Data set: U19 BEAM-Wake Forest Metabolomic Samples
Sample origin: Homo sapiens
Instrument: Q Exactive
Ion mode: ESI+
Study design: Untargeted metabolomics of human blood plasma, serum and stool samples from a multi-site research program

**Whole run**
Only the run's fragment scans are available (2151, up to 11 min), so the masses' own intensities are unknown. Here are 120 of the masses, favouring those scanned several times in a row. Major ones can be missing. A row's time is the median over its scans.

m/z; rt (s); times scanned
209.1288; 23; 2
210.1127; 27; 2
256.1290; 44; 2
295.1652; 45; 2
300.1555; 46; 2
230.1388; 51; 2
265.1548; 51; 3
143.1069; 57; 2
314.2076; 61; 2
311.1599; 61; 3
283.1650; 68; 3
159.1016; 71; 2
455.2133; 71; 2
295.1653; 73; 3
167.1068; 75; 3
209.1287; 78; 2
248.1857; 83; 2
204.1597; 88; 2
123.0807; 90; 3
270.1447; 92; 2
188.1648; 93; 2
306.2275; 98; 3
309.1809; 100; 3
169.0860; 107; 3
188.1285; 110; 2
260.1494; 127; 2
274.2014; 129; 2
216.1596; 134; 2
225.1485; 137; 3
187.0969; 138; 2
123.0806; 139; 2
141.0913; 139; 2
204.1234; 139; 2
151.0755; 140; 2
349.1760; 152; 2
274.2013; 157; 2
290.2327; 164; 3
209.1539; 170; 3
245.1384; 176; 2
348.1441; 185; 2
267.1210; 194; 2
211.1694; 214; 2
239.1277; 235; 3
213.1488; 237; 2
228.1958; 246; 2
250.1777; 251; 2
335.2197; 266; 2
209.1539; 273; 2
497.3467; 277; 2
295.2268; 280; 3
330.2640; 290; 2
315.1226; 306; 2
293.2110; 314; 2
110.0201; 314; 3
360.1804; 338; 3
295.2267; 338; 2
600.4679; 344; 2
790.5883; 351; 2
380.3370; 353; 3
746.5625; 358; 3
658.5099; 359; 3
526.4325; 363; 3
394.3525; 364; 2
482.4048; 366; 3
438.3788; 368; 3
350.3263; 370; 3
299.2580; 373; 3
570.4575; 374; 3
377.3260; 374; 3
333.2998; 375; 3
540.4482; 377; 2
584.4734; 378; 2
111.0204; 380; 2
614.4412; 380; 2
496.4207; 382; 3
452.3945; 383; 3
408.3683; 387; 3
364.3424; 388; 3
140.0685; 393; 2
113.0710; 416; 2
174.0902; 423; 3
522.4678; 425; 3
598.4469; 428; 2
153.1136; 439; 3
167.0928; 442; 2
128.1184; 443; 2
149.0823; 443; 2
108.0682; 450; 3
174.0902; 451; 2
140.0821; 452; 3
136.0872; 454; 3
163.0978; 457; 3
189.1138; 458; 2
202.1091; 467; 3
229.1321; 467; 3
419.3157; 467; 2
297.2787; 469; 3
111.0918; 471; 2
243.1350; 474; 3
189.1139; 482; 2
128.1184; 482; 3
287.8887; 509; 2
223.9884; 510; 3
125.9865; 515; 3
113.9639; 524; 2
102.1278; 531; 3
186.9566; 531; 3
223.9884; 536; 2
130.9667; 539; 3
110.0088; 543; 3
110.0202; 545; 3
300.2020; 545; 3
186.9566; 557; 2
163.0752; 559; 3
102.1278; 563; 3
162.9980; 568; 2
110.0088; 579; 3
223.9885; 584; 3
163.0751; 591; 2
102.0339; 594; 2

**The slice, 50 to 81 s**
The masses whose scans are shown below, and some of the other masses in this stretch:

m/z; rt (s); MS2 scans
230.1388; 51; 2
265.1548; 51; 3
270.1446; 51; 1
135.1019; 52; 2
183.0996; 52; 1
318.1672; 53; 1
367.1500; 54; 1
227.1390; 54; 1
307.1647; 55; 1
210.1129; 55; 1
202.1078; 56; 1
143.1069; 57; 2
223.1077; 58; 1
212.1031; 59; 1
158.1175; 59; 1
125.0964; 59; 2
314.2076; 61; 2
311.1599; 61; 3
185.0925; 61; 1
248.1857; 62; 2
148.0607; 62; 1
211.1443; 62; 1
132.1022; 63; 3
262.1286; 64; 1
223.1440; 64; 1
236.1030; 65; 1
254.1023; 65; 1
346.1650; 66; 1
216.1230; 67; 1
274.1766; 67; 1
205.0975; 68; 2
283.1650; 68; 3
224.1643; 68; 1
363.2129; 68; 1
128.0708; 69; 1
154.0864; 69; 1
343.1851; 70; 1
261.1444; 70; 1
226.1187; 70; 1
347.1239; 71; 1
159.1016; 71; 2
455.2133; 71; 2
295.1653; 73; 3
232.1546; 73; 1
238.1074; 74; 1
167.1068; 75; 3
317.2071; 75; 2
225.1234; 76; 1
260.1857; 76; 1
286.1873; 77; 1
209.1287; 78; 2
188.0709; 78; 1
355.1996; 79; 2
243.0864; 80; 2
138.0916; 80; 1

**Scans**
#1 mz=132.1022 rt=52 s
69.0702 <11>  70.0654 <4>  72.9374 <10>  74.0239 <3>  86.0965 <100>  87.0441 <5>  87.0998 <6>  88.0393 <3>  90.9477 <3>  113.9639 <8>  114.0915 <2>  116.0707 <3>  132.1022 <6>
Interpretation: Ion C6H14NO2+, likely [M+H]+ of C6H13NO2; structure open. (p = 0.98). Likely class: Carboxylic acids and derivatives.
Ranked candidates for C6H13NO2 [M+H]+:
Leucine, CC(C)CC(N)C(=O)O: 0.22
Isoleucine, CCC(C)C(N)C(=O)O: 0.12
Norleucine, CCCCC(N)C(=O)O: 0.05
other: 0.61
Annotated peaks:
69.0702: C5H9+
86.0965: C5H12N+
87.0441: C4H7O2+
132.1022: precursor

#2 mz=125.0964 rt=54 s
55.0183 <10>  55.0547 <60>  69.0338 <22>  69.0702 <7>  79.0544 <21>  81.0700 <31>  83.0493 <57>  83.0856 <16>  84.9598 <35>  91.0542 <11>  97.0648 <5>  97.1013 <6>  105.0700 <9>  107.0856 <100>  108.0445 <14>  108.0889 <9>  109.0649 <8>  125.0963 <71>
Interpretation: Ion formula probably C8H13O+. (p = 0.89).
Annotated peaks:
55.0183: C3H3O+
55.0547: C4H7+
69.0338: C4H5O+
69.0702: C5H9+
79.0544: C6H7+
81.0700: C6H9+
83.0493: C5H7O+
83.0856: C6H11+
91.0542: C7H7+
97.0648: C6H9O+
97.1013: C7H13+
107.0856: C8H11+
109.0649: C7H9O+
125.0963: precursor

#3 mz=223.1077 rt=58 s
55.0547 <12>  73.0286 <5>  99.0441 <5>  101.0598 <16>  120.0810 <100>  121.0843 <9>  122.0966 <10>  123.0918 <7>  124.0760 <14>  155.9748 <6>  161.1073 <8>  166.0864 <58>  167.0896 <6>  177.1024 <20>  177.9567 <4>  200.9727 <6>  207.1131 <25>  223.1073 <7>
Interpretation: [M+H]+ of C11H14N2O3. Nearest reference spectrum Glycyl-L-phenylalanine, NCC(=O)NC(Cc1ccccc1)C(=O)O; the fit is partial, so an isomer is as likely.
Annotated peaks:
55.0547: C4H7+
101.0598: C5H9O2+
120.0810: C8H10N+
122.0966: C8H12N+
166.0864: C9H12NO2+
177.1024: C10H13N2O+
223.1073: precursor

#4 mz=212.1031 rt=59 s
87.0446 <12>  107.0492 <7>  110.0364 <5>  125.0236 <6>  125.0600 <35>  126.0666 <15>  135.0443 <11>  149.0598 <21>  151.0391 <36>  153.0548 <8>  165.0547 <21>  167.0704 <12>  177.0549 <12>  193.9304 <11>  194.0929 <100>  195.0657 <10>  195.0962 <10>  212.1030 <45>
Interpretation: Ion C9H14N3O3+, likely [M+H]+ of C9H13N3O3; structure open. (p = 0.97).
Annotated peaks:
87.0446: C4H7O2+
107.0492: C7H7O+
125.0236: C6H5O3+
125.0600: C7H9O2+
126.0666: C5H8N3O+
135.0443: C8H7O2+
151.0391: C8H7O3+
153.0548: C8H9O3+
194.0929: C9H12N3O2+
212.1030: precursor

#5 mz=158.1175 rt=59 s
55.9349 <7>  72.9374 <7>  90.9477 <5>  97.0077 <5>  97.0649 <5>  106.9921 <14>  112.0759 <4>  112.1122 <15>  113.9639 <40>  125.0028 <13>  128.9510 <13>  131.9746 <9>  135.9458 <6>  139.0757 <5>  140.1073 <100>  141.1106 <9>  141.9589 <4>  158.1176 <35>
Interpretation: The ion is C8H16NO2+. (p = 1.00).
Annotated peaks:
97.0649: C6H9O+
112.0759: C6H10NO+
112.1122: C7H14N+
140.1073: C8H14NO+
158.1176: precursor

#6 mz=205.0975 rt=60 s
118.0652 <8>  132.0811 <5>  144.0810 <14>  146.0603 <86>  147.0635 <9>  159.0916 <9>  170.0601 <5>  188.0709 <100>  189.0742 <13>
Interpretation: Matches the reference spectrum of Tryptophan. Formula C11H12N2O2, ion [M+H]+, structure NC(Cc1c[nH]c2ccccc12)C(=O)O. The spectrum does not separate it from O=C(O)CNCc1c[nH]c2ccccc12.
Annotated peaks:
118.0652: C8H8N+
132.0811: C9H10N+
144.0810: C10H10N+
146.0603: C9H8NO+
159.0916: C10H11N2+
170.0601: C11H8NO+
188.0709: C11H10NO2+

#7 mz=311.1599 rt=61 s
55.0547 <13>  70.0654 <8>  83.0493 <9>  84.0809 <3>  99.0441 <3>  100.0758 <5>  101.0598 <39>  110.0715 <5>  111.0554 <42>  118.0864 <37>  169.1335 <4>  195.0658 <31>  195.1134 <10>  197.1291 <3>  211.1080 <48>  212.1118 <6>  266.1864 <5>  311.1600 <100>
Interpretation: Ion C15H23N2O5+; neutral C15H22N2O5, RDBE 6; structure open.
Annotated peaks:
55.0547: C4H7+
70.0654: C4H8N+
83.0493: C5H7O+
84.0809: C5H10N+
99.0441: C5H7O2+
100.0758: C5H10NO+
101.0598: C5H9O2+
111.0554: C5H7N2O+
118.0864: C5H12NO2+
169.1335: C9H17N2O+
195.0658: C10H11O4+
195.1134: C10H15N2O2+
197.1291: C10H17N2O2+
211.1080: C10H15N2O3+
311.1600: precursor

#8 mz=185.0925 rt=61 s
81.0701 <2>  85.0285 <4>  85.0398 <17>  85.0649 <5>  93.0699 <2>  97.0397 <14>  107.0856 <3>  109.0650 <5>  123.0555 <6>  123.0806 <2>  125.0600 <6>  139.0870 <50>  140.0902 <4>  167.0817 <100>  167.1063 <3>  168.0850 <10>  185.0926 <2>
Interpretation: Ion C8H13N2O3+, likely [M+H]+ of C8H12N2O3; structure open. (p = 0.77).
Ranked candidates for C8H12N2O3 [M+H]+:
5-(2-oxo-1H-imidazol-3-yl)pentanoic acid, O=C(O)CCCCn1cc[nH]c1=O: 0.28
other: 0.72
Annotated peaks:
85.0398: C3H5N2O+
85.0649: C5H9O+
97.0397: C4H5N2O+
109.0650: C7H9O+
123.0555: C6H7N2O+
125.0600: C7H9O2+
139.0870: C7H11N2O+
167.0817: C8H11N2O2+
185.0926: precursor

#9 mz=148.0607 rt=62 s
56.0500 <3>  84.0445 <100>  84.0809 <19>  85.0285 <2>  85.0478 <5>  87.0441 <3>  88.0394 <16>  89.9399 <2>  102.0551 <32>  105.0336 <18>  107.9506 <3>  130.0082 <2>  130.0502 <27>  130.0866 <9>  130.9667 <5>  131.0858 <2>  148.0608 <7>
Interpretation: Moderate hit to glutamic acid, NC(CCC(=O)O)C(=O)O; C5H9NO4 as [M+H]+. The formula is firmer than the structure.
Annotated peaks:
56.0500: C3H6N+
84.0445: C4H6NO+
85.0285: C4H5O2+
102.0551: C4H8NO2+
130.0502: C5H8NO3+
148.0608: precursor

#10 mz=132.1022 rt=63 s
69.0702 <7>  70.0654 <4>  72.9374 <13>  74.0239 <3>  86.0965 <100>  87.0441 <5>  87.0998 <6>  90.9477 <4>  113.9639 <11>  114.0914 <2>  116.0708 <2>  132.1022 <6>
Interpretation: Ion C6H14NO2+, likely [M+H]+ of C6H13NO2; structure open. (p = 0.98).
Ranked candidates for C6H13NO2 [M+H]+:
Leucine, CC(C)CC(N)C(=O)O: 0.22
Isoleucine, CCC(C)C(N)C(=O)O: 0.12
Norleucine, CCCCC(N)C(=O)O: 0.05
other: 0.61
Annotated peaks:
69.0702: C5H9+
70.0654: C4H8N+
86.0965: C5H12N+
87.0441: C4H7O2+
132.1022: precursor

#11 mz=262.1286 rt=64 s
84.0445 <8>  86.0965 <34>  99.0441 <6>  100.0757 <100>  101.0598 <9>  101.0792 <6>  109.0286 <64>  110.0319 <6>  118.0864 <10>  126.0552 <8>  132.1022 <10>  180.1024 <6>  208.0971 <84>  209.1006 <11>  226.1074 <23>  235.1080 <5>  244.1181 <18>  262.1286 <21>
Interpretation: Ion C11H20NO6+, likely [M+H]+ of C11H19NO6; structure open. (p = 0.96).
Ranked candidates for C11H19NO6 [M+H]+:
CC(O)(CC(=O)O)CC(=O)NCCCCC(=O)O (in silico): 0.14
other: 0.86
Annotated peaks:
84.0445: C4H6NO+
86.0965: C5H12N+
99.0441: C5H7O2+
100.0757: C5H10NO+
101.0598: C5H9O2+
109.0286: C6H5O2+
118.0864: C5H12NO2+
126.0552: C6H8NO2+
132.1022: C6H14NO2+
180.1024: C10H14NO2+
208.0971: C11H14NO3+
226.1074: C11H16NO4+
244.1181: C11H18NO5+
262.1286: precursor

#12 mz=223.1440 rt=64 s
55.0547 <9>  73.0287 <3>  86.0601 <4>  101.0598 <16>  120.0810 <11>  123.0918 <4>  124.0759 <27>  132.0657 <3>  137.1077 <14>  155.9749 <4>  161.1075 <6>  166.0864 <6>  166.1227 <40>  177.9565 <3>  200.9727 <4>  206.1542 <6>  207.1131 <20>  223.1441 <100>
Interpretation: The ion is C12H19N2O2+. (p = 0.96).
Annotated peaks:
55.0547: C4H7+
73.0287: C3H5O2+
86.0601: C4H8NO+
101.0598: C5H9O2+
120.0810: C8H10N+
123.0918: C7H11N2+
124.0759: C7H10NO+
137.1077: C8H13N2+
161.1075: C10H13N2+
166.0864: C9H12NO2+
166.1227: C10H16NO+
207.1131: C11H15N2O2+
223.1441: precursor

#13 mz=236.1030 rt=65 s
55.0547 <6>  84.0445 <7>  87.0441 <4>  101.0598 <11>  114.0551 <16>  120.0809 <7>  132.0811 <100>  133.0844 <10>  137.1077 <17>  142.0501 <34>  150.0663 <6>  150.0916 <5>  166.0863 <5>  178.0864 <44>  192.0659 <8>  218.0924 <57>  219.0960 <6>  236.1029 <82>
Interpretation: The ion is C11H14N3O3+. (p = 0.93).
Annotated peaks:
55.0547: C4H7+
84.0445: C4H6NO+
87.0441: C4H7O2+
101.0598: C5H9O2+
114.0551: C5H8NO2+
120.0809: C8H10N+
132.0811: C9H10N+
137.1077: C8H13N2+
142.0501: C6H8NO3+
150.0663: C7H8N3O+
150.0916: C9H12NO+
166.0863: C9H12NO2+
178.0864: C10H12NO2+
192.0659: C10H10NO3+
218.0924: C11H12N3O2+
236.1029: precursor

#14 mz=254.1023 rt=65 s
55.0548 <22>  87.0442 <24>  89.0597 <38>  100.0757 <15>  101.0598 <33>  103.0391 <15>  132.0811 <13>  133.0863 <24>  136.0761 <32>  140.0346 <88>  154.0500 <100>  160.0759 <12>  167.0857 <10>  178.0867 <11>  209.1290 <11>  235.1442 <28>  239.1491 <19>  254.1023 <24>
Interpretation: Ion C12H16NO5+, likely [M+H]+ of C12H15NO5; structure open. (p = 0.96).
Annotated peaks:
55.0548: C4H7+
87.0442: C4H7O2+
89.0597: C4H9O2+
100.0757: C5H10NO+
101.0598: C5H9O2+
103.0391: C4H7O3+
132.0811: C9H10N+
133.0863: C6H13O3+
136.0761: C8H10NO+
140.0346: C6H6NO3+
154.0500: C7H8NO3+
160.0759: C10H10NO+
178.0867: C10H12NO2+
254.1023: precursor

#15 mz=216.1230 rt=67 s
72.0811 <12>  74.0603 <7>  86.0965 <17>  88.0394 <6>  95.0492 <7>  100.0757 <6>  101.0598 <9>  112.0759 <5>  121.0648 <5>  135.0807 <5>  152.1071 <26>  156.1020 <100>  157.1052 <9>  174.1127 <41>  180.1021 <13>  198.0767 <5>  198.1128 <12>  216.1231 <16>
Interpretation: The ion is C10H18NO4+. (p = 1.00).
Annotated peaks:
72.0811: C4H10N+
74.0603: C3H8NO+
86.0965: C5H12N+
88.0394: C3H6NO2+
95.0492: C6H7O+
100.0757: C5H10NO+
101.0598: C5H9O2+
112.0759: C6H10NO+
121.0648: C8H9O+
135.0807: C9H11O+
152.1071: C9H14NO+
156.1020: C8H14NO2+
174.1127: C8H16NO3+
180.1021: C10H14NO2+
198.1128: C10H16NO3+
216.1231: precursor

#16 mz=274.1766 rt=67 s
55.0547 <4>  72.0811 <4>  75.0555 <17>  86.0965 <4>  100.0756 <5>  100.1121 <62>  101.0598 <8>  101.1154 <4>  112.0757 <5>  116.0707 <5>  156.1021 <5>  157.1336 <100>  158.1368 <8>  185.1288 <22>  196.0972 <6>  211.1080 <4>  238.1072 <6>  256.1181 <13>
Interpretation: Ion C12H24N3O4+, likely [M+H]+ of C12H23N3O4; structure open. (p = 0.95).
Annotated peaks:
55.0547: C4H7+
75.0555: C2H7N2O+
86.0965: C5H12N+
100.0756: C5H10NO+
100.1121: C6H14N+
101.0598: C5H9O2+
112.0757: C6H10NO+
116.0707: C5H10NO2+
156.1021: C8H14NO2+
157.1336: C8H17N2O+
185.1288: C9H17N2O2+
196.0972: C10H14NO3+
211.1080: C10H15N2O3+

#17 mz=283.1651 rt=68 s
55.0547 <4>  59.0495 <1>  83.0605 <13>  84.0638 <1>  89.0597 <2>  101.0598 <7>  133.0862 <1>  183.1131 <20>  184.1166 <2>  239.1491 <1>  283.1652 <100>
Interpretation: Ion formula probably C14H23N2O4+. (p = 0.62).
Ranked candidates for C14H23N2O4 [M]+:
Cc1n(CCCCC(=O)O)cc[n+]1CCCCC(=O)O (in silico): 0.16
other: 0.84
Annotated peaks:
55.0547: C4H7+
83.0605: C4H7N2+
101.0598: C5H9O2+
183.1131: C9H15N2O2+
283.1652: precursor

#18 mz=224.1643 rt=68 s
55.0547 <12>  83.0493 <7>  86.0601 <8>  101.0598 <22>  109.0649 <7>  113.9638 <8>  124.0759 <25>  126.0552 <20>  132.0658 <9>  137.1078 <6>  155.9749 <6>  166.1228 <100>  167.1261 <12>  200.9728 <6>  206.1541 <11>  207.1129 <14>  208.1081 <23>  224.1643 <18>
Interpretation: Ion C13H22NO2+, likely [M+H]+ of C13H21NO2; structure open. (p = 0.96).
Annotated peaks:
55.0547: C4H7+
83.0493: C5H7O+
86.0601: C4H8NO+
101.0598: C5H9O2+
109.0649: C7H9O+
124.0759: C7H10NO+
126.0552: C6H8NO2+
166.1228: C10H16NO+
206.1541: C13H20NO+
224.1643: precursor

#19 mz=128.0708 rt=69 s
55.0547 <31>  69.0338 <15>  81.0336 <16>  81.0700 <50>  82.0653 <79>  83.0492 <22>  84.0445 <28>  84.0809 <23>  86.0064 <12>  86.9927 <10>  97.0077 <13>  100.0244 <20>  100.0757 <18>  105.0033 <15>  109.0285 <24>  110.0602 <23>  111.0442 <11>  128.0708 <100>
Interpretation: The ion is C6H10NO2+. (p = 0.99).
Annotated peaks:
55.0547: C4H7+
69.0338: C4H5O+
81.0336: C5H5O+
82.0653: C5H8N+
83.0492: C5H7O+
84.0445: C4H6NO+
84.0809: C5H10N+
100.0757: C5H10NO+
110.0602: C6H8NO+
111.0442: C6H7O2+
128.0708: precursor

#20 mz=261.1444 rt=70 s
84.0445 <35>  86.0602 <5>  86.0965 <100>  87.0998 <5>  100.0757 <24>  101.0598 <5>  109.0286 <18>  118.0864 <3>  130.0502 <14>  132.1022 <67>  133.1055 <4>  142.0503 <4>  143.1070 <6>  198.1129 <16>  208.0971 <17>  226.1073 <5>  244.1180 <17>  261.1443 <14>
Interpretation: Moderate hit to gamma-Glutamylleucine, CC(C)CC(NC(=O)CCC(N)C(=O)O)C(=O)O; C11H20N2O5 as [M+H]+. The formula is firmer than the structure.
Annotated peaks:
84.0445: C4H6NO+
86.0602: C4H8NO+
86.0965: C5H12N+
130.0502: C5H8NO3+
132.1022: C6H14NO2+
142.0503: C6H8NO3+
198.1129: C10H16NO3+
244.1180: C11H18NO5+
261.1443: precursor

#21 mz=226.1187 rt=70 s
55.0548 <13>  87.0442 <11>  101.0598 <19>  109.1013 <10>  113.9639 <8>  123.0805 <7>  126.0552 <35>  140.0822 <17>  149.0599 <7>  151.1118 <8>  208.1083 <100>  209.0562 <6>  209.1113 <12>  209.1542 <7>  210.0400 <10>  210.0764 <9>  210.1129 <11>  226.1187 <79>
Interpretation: Ion C10H16N3O3+, likely [M+H]+ of C10H15N3O3; structure open. (p = 0.92).
Annotated peaks:
55.0548: C4H7+
87.0442: C4H7O2+
101.0598: C5H9O2+
109.1013: C8H13+
123.0805: C8H11O+
126.0552: C6H8NO2+
140.0822: C6H10N3O+
149.0599: C9H9O2+
208.1083: C10H14N3O2+
226.1187: precursor

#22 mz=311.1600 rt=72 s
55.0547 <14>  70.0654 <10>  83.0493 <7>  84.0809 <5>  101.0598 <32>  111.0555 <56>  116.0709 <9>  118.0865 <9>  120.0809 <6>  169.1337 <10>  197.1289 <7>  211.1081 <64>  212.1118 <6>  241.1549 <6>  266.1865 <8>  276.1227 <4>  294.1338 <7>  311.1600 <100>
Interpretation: Formula C15H22N2O5 ([M+H]+), rings plus double bonds: 6. No structure assigned.
Annotated peaks:
55.0547: C4H7+
70.0654: C4H8N+
83.0493: C5H7O+
84.0809: C5H10N+
101.0598: C5H9O2+
111.0555: C5H7N2O+
116.0709: C5H10NO2+
118.0865: C5H12NO2+
120.0809: C8H10N+
169.1337: C9H17N2O+
197.1289: C10H17N2O2+
211.1081: C10H15N2O3+
241.1549: C12H21N2O3+
276.1227: C15H18NO4+
294.1338: C15H20NO5+
311.1600: precursor

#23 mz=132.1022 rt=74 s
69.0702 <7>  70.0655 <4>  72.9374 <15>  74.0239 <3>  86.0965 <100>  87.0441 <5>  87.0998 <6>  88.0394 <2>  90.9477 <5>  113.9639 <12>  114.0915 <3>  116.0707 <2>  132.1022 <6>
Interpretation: Ion C6H14NO2+, likely [M+H]+ of C6H13NO2; structure open. (p = 0.98).
Ranked candidates for C6H13NO2 [M+H]+:
Leucine, CC(C)CC(N)C(=O)O: 0.22
Isoleucine, CCC(C)C(N)C(=O)O: 0.12
Norleucine, CCCCC(N)C(=O)O: 0.05
other: 0.61
Annotated peaks:
69.0702: C5H9+
70.0655: C4H8N+
86.0965: C5H12N+
87.0441: C4H7O2+
132.1022: precursor

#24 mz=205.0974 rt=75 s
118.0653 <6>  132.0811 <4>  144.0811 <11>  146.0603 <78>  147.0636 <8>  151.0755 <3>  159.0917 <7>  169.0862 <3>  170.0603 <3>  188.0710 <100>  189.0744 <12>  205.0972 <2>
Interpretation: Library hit: Tryptophan; C11H12N2O2; [M+H]+; c1cccc2c(CC(N)C(=O)O)c[nH]c12. The spectrum does not separate it from O=C(O)CNCc1c[nH]c2ccccc12.
Annotated peaks:
118.0653: C8H8N+
132.0811: C9H10N+
144.0811: C10H10N+
146.0603: C9H8NO+
159.0917: C10H11N2+
170.0603: C11H8NO+
188.0710: C11H10NO2+
205.0972: precursor

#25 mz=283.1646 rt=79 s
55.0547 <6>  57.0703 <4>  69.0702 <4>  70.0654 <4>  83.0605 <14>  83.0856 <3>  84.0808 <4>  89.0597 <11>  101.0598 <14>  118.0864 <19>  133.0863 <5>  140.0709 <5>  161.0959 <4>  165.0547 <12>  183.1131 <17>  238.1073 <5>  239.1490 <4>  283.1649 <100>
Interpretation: Level 4: C14H22N2O4 | [M+H]+.
Annotated peaks:
55.0547: C4H7+
57.0703: C4H9+
69.0702: C5H9+
70.0654: C4H8N+
83.0605: C4H7N2+
83.0856: C6H11+
84.0808: C5H10N+
101.0598: C5H9O2+
118.0864: C5H12NO2+
140.0709: C7H10NO2+
161.0959: C11H13O+
165.0547: C9H9O3+
183.1131: C9H15N2O2+
238.1073: C12H16NO4+
283.1649: precursor

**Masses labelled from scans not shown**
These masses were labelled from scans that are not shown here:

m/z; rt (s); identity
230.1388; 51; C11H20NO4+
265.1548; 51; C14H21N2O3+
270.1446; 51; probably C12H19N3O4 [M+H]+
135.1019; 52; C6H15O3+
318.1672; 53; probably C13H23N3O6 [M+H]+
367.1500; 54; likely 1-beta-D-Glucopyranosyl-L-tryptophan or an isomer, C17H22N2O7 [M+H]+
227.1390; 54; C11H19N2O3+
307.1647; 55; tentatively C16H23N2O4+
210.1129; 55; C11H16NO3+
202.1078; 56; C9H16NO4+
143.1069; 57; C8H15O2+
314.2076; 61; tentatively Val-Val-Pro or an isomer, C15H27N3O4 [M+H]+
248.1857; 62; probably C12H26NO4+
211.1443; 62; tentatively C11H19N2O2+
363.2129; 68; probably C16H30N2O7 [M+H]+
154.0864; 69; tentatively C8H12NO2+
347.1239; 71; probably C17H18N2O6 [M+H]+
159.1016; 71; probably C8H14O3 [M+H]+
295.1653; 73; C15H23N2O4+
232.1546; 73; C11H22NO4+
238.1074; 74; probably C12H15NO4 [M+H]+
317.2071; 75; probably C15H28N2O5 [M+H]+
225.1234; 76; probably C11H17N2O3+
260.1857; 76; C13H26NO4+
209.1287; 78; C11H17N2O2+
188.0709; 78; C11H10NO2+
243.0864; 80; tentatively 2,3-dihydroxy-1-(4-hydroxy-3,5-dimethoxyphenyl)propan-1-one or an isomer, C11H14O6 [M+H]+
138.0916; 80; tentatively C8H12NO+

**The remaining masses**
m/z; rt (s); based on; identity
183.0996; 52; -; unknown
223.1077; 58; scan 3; tentatively Glycyl-L-phenylalanine or an isomer, C11H14N2O3 [M+H]+
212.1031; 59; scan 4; probably C9H13N3O3 [M+H]+
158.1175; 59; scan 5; C8H16NO2+
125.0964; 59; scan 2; tentatively C8H13O+
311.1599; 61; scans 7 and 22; probably C15H22N2O5 [M+H]+
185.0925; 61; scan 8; probably C8H12N2O3 [M+H]+
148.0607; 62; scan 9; tentatively glutamic acid or an isomer, C5H9NO4 [M+H]+
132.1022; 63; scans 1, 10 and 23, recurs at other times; probably C6H13NO2 [M+H]+ (perhaps background, or a peak's tail)
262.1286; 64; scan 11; probably C11H19NO6 [M+H]+
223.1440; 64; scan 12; C12H19N2O2+
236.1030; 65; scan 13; C11H14N3O3+
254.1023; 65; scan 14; probably C12H15NO5 [M+H]+
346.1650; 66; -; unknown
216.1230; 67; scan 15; C10H18NO4+
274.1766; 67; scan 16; probably C12H23N3O4 [M+H]+
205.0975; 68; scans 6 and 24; putatively Tryptophan or an isomer, C11H12N2O2 [M+H]+
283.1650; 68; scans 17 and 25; probably C14H22N2O4 [M+H]+
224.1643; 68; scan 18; probably C13H21NO2 [M+H]+
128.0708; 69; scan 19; C6H10NO2+
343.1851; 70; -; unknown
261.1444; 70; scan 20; tentatively gamma-Glutamylleucine or an isomer, C11H20N2O5 [M+H]+
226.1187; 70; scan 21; probably C10H15N3O3 [M+H]+
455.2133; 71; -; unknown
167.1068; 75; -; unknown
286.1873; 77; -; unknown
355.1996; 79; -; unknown